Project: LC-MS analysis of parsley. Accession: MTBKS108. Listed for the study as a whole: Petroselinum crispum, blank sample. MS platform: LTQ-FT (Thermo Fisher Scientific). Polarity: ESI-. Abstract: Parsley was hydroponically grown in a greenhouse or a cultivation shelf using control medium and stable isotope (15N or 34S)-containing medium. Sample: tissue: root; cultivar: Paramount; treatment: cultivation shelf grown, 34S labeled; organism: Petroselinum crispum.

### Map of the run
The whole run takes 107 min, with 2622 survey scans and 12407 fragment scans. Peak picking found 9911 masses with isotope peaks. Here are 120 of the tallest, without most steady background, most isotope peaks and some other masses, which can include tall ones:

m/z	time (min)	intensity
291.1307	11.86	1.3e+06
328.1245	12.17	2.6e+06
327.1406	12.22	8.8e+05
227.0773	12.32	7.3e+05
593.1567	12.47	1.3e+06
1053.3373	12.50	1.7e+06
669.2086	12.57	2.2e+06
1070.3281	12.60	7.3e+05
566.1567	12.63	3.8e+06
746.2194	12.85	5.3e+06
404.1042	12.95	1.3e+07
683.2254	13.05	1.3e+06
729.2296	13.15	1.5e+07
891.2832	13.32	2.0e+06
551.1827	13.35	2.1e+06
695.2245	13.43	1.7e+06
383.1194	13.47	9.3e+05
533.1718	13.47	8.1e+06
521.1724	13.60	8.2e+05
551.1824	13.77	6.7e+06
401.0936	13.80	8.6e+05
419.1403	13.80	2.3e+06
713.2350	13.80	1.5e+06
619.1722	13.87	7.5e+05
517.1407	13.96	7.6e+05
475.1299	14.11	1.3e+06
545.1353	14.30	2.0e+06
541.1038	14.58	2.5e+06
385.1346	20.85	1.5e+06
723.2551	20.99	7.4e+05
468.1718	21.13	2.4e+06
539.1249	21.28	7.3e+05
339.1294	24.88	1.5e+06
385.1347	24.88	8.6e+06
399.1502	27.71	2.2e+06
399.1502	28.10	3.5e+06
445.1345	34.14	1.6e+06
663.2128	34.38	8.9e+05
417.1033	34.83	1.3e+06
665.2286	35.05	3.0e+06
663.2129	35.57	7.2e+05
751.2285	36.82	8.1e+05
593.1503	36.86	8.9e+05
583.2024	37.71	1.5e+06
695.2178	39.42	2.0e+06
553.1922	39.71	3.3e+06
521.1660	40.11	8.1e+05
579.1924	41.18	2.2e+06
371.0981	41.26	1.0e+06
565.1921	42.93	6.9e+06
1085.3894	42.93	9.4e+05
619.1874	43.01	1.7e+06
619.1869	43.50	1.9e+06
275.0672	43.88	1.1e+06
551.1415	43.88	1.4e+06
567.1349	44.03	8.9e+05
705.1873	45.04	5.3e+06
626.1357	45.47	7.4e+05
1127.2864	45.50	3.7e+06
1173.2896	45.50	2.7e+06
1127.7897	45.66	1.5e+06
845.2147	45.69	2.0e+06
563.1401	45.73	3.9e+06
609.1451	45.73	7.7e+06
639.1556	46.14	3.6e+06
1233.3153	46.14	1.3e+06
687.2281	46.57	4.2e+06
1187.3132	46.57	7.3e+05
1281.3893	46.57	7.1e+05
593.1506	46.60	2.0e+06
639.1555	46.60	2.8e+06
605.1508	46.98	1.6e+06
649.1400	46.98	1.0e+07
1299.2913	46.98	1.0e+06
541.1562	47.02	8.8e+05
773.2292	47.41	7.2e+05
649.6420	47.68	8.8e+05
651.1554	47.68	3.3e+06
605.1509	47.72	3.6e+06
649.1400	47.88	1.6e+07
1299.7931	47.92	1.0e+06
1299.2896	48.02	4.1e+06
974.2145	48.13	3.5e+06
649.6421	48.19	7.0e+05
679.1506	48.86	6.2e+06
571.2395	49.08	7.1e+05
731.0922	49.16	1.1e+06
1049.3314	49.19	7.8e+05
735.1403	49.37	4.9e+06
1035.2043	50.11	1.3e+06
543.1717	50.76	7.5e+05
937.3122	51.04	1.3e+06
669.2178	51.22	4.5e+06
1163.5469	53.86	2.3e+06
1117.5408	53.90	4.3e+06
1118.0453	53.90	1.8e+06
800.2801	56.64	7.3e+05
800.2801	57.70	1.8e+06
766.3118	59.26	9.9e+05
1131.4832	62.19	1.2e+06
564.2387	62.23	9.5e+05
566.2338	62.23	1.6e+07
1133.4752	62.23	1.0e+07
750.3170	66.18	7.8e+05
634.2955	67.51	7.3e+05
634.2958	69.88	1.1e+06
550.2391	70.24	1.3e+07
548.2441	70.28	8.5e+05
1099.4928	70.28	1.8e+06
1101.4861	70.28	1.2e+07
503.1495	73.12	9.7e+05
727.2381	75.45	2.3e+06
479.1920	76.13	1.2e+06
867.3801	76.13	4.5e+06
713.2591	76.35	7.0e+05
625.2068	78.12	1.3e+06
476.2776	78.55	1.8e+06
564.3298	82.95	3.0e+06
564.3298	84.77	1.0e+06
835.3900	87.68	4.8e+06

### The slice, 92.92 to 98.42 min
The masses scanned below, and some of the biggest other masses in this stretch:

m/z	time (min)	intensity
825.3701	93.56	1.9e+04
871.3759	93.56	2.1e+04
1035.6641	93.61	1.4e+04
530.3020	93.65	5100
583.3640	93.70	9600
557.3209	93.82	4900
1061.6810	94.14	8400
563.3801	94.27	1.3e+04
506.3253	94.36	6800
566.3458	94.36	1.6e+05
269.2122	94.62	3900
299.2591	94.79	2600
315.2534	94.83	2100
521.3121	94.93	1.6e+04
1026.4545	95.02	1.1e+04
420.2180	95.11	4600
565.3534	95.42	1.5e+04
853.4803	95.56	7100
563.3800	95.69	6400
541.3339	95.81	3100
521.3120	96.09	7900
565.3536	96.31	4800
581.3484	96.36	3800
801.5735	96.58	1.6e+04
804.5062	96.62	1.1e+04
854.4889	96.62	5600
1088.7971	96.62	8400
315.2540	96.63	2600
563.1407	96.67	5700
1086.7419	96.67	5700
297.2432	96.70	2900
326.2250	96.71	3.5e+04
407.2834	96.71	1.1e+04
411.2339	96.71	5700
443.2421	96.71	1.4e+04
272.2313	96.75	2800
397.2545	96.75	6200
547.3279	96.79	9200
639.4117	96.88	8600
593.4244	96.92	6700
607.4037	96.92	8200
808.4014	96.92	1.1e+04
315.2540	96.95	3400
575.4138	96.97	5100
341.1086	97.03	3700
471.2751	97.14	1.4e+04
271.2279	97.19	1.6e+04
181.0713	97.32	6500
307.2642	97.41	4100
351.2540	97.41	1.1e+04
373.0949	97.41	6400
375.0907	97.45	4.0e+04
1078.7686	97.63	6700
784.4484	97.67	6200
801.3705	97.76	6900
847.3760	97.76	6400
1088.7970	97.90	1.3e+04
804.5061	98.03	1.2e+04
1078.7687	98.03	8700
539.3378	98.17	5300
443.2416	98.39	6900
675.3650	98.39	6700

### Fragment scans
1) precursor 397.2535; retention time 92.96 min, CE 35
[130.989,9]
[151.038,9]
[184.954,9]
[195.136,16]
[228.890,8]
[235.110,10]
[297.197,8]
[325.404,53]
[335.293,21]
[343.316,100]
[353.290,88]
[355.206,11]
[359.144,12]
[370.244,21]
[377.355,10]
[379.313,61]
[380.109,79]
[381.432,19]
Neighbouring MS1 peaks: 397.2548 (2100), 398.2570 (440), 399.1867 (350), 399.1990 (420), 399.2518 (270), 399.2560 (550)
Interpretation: Precursor loses HCN to 370.244, C3H6 to 355.206.

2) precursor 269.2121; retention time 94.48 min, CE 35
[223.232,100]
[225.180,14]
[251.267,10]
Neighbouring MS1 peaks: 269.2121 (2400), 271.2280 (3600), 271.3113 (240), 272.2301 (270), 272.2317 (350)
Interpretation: Tentative composition C16H29O3-. This scan alone may not settle the call. Much of the strong signal is not assigned to this ion.

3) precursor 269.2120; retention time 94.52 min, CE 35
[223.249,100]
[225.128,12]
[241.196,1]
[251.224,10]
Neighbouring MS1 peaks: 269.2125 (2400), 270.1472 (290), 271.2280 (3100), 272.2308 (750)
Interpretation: Tentative composition C16H29O3-. This scan alone may not settle the call. Much of the strong signal is not assigned to this ion.

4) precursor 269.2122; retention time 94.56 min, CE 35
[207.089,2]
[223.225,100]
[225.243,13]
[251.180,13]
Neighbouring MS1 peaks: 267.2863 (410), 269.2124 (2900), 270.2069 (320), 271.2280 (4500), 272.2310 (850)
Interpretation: Tentative composition C16H29O3-. Much of the strong signal is not assigned to this ion.

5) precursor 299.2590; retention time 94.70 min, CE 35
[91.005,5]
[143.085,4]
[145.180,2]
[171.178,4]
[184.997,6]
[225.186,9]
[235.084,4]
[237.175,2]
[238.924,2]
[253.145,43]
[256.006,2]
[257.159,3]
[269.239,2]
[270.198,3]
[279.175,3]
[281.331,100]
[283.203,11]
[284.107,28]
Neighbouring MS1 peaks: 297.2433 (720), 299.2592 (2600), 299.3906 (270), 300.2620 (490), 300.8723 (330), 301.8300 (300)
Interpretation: Tentative composition C18H35O3-. Much of the strong signal is not assigned to this ion.

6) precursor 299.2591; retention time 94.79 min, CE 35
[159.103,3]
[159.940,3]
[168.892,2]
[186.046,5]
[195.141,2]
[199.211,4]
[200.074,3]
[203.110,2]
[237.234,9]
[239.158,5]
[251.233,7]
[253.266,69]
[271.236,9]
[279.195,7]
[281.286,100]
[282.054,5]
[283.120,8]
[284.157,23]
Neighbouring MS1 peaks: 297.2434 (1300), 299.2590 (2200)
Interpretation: Tentative composition C18H35O3-. Much of the strong signal is not assigned to this ion.

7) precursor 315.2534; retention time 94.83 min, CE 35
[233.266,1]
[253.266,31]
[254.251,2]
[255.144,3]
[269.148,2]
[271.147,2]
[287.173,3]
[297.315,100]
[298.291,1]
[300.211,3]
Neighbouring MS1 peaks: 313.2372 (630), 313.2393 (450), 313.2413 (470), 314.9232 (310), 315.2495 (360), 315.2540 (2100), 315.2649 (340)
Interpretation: Tentative composition C18H35O4-. Much of the strong signal is not assigned to this ion.

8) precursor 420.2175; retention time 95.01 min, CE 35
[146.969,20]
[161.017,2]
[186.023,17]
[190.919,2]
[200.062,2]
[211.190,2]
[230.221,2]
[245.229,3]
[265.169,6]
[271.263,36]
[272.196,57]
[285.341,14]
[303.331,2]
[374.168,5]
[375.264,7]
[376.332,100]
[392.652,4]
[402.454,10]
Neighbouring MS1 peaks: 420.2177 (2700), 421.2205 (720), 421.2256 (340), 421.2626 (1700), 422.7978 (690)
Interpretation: Tentative composition C26H30NO4-. This scan alone may not settle the call. Much of the strong signal is not assigned to this ion.

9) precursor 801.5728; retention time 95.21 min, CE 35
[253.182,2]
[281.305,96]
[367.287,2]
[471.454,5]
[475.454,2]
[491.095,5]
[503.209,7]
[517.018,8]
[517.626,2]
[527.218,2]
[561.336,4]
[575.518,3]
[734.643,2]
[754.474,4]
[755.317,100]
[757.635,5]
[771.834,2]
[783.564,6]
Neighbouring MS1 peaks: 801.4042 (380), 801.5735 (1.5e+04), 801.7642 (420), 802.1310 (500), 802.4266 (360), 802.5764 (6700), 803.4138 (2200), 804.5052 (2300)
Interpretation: Tentative composition C44H81O12-. Much of the strong signal is not assigned to this ion.

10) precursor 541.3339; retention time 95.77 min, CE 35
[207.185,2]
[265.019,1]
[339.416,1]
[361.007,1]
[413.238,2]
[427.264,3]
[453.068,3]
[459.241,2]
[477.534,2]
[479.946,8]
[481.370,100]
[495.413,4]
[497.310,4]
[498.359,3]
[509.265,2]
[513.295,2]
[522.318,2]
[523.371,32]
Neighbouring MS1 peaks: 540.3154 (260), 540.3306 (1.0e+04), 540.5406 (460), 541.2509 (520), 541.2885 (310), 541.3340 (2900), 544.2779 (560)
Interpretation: Tentative composition C25H51NO9P-. What was isolated is the M+1 isotope of that ion.

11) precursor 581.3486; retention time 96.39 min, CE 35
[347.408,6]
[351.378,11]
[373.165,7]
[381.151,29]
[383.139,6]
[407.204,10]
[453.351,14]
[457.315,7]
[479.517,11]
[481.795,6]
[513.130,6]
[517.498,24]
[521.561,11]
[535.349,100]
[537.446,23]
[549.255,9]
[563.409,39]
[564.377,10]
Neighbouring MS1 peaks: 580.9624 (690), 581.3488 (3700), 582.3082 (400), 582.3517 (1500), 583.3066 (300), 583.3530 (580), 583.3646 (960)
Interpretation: Tentative composition C35H49O7-. Much of the strong signal is not assigned to this ion.

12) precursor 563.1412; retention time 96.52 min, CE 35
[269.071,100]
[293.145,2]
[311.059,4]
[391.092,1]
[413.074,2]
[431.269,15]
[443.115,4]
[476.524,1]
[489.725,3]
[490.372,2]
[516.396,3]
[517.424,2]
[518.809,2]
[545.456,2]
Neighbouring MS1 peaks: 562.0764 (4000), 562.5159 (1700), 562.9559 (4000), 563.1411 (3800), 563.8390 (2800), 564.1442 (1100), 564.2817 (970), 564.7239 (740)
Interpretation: Tentative formulas, best first: C18H33N2O14P2- 0.13. The spectrum may be mixed.

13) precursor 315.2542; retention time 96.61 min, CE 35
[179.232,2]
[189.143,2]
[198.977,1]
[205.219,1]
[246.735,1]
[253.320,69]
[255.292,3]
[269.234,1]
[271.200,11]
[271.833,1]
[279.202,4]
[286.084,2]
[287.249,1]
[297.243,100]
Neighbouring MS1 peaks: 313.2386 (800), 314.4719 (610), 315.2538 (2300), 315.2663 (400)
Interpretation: Likely formula C18H36O4 ([M-H]-, ion C18H35O4-). Confidence 0.77. Class: Fatty Acyls.
Possible structures for C18H36O4 [M-H]- (probability): 9,10-Dihydroxystearic acid, CCCCCCCCC(O)C(O)CCCCCCCC(=O)O (0.24); 9,18-dihydroxyoctadecanoic acid, O=C(O)CCCCCCCC(O)CCCCCCCCCO (0.11); 10,18-dihydroxyoctadecanoic acid, O=C(O)CCCCCCCCC(O)CCCCCCCCO (0.11); 12,18-dihydroxyoctadecanoate, O=C(O)CCCCCCCCCCC(O)CCCCCCO (0.07); not listed (0.47)
Peak assignments: 297.243: C18H33O3-

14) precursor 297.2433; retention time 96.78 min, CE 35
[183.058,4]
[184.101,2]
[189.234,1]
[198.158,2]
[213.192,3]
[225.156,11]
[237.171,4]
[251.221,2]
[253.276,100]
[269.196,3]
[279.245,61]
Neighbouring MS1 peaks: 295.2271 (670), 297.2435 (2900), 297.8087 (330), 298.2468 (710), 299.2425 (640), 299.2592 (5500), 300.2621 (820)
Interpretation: Tentative composition C18H33O3-. This scan alone may not settle the call. Much of the strong signal is not assigned to this ion.

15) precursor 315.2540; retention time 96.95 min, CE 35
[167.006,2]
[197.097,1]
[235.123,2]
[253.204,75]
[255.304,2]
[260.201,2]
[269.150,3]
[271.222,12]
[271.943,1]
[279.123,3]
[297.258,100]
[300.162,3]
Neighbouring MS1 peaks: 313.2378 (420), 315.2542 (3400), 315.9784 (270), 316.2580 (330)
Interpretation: Tentative composition C18H35O4-. Much of the strong signal is not assigned to this ion.

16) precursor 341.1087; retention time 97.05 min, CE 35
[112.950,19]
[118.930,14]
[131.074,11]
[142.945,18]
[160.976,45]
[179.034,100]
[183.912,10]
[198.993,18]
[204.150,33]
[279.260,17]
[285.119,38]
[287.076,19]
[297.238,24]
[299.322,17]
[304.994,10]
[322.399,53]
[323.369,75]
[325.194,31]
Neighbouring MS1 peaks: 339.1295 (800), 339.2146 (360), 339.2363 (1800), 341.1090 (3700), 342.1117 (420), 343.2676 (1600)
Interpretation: Tentative composition C12H21O11-. Much of the strong signal is not assigned to this ion.

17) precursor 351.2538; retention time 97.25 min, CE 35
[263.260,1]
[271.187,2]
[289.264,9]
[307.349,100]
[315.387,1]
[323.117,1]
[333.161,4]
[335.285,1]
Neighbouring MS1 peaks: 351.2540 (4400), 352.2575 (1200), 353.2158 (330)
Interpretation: Tentative composition C21H35O4-. Much of the strong signal is not assigned to this ion.

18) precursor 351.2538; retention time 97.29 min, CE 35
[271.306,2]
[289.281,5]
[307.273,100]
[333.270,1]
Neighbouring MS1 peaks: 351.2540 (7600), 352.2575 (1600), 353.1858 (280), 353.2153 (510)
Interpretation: Tentative composition C21H35O4-. This scan alone may not settle the call. Much of the strong signal is not assigned to this ion.

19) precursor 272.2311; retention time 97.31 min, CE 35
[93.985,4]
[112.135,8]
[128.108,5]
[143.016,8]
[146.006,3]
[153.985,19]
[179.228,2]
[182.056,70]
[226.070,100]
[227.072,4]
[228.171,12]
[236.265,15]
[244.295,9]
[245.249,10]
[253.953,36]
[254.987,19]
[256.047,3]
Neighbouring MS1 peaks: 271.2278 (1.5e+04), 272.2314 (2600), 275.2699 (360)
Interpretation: Tentative composition C16H31O3-. What was isolated is the M+1 isotope of that ion.

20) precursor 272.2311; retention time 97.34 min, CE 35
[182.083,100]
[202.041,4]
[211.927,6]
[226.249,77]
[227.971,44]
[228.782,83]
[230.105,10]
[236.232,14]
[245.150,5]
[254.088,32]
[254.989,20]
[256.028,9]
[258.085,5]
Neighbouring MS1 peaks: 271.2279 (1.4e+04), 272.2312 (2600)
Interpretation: Tentative composition C16H31O3-. What was isolated is the M+1 isotope of that ion.

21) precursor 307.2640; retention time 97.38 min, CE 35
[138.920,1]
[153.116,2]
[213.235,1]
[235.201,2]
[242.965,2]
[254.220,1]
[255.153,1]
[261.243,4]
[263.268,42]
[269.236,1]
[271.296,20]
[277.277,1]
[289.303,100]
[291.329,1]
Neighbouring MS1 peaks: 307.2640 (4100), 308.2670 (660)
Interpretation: Tentative composition C20H35O2-. Much of the strong signal is not assigned to this ion.

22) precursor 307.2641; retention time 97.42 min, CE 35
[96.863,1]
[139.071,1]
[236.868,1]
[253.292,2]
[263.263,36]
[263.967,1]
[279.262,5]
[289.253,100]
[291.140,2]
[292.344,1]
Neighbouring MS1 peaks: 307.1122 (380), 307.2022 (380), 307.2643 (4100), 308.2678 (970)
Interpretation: Likely formula C20H36O2 ([M-H]-, ion C20H35O2-). Confidence 0.95. Class: Fatty Acyls.
Peak assignments: 289.253: C20H33O-

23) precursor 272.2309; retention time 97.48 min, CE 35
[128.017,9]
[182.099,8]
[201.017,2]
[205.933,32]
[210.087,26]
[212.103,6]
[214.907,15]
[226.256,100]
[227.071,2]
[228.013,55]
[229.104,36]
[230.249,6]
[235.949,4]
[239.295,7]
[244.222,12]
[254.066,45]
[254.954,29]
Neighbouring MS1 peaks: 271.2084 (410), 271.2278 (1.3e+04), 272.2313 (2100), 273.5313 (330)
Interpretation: Tentative composition C16H31O3-. What was isolated is the M+1 isotope of that ion.

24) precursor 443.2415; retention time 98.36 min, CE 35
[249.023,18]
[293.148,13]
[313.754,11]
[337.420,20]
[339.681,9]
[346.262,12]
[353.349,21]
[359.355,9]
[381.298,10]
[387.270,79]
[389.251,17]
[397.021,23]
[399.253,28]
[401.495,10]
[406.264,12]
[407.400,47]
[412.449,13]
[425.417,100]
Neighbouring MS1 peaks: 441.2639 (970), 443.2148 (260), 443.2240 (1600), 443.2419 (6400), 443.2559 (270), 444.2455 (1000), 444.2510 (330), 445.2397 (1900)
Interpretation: Precursor loses CO2 to 399.253.

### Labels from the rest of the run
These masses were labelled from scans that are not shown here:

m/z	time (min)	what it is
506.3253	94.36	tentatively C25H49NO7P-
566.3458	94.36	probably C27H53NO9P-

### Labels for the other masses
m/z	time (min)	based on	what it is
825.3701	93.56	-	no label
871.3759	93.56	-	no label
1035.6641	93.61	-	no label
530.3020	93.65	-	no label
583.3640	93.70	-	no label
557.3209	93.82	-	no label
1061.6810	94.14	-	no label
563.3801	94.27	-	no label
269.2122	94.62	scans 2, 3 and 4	tentatively C16H29O3- (the spectrum may be mixed)
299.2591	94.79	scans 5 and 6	tentatively C18H35O3- (the spectrum may be mixed)
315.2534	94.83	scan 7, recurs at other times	tentatively C18H35O4- (the spectrum may be mixed) (perhaps background, or a peak's tail)
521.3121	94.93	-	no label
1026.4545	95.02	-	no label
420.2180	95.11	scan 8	tentatively C26H30NO4- (the spectrum may be mixed)
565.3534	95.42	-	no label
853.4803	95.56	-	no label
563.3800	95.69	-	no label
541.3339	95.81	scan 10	perhaps an isotope peak of C25H51NO9P-
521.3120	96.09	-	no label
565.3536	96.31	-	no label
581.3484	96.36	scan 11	tentatively C35H49O7- (the spectrum may be mixed)
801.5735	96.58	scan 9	tentatively C44H81O12- (the spectrum may be mixed)
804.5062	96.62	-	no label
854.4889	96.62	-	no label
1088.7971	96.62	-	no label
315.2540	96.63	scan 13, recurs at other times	probably C18H36O4 [M-H]- (perhaps background, or a peak's tail)
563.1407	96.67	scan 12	no label
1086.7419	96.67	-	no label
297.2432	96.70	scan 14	tentatively C18H33O3- (the spectrum may be mixed)
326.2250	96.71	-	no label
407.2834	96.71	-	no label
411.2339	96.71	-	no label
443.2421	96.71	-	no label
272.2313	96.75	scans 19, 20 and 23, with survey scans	probably an isotope peak of 271.2279
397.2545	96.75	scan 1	no label
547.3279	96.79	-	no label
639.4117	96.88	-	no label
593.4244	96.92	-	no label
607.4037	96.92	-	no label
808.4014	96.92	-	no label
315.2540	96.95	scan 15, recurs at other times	tentatively C18H35O4- (the spectrum may be mixed) (perhaps background, or a peak's tail)
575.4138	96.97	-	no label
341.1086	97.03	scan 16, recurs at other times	tentatively C12H21O11- (the spectrum may be mixed) (perhaps background, or a peak's tail)
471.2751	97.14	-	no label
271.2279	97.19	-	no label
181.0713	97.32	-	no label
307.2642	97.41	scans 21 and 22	probably C20H36O2 [M-H]-
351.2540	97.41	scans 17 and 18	tentatively C21H35O4- (the spectrum may be mixed)
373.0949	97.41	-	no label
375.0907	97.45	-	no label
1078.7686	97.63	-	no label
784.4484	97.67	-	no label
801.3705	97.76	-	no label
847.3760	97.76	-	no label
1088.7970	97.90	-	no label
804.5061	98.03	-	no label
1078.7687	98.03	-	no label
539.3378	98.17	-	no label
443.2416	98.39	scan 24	no label
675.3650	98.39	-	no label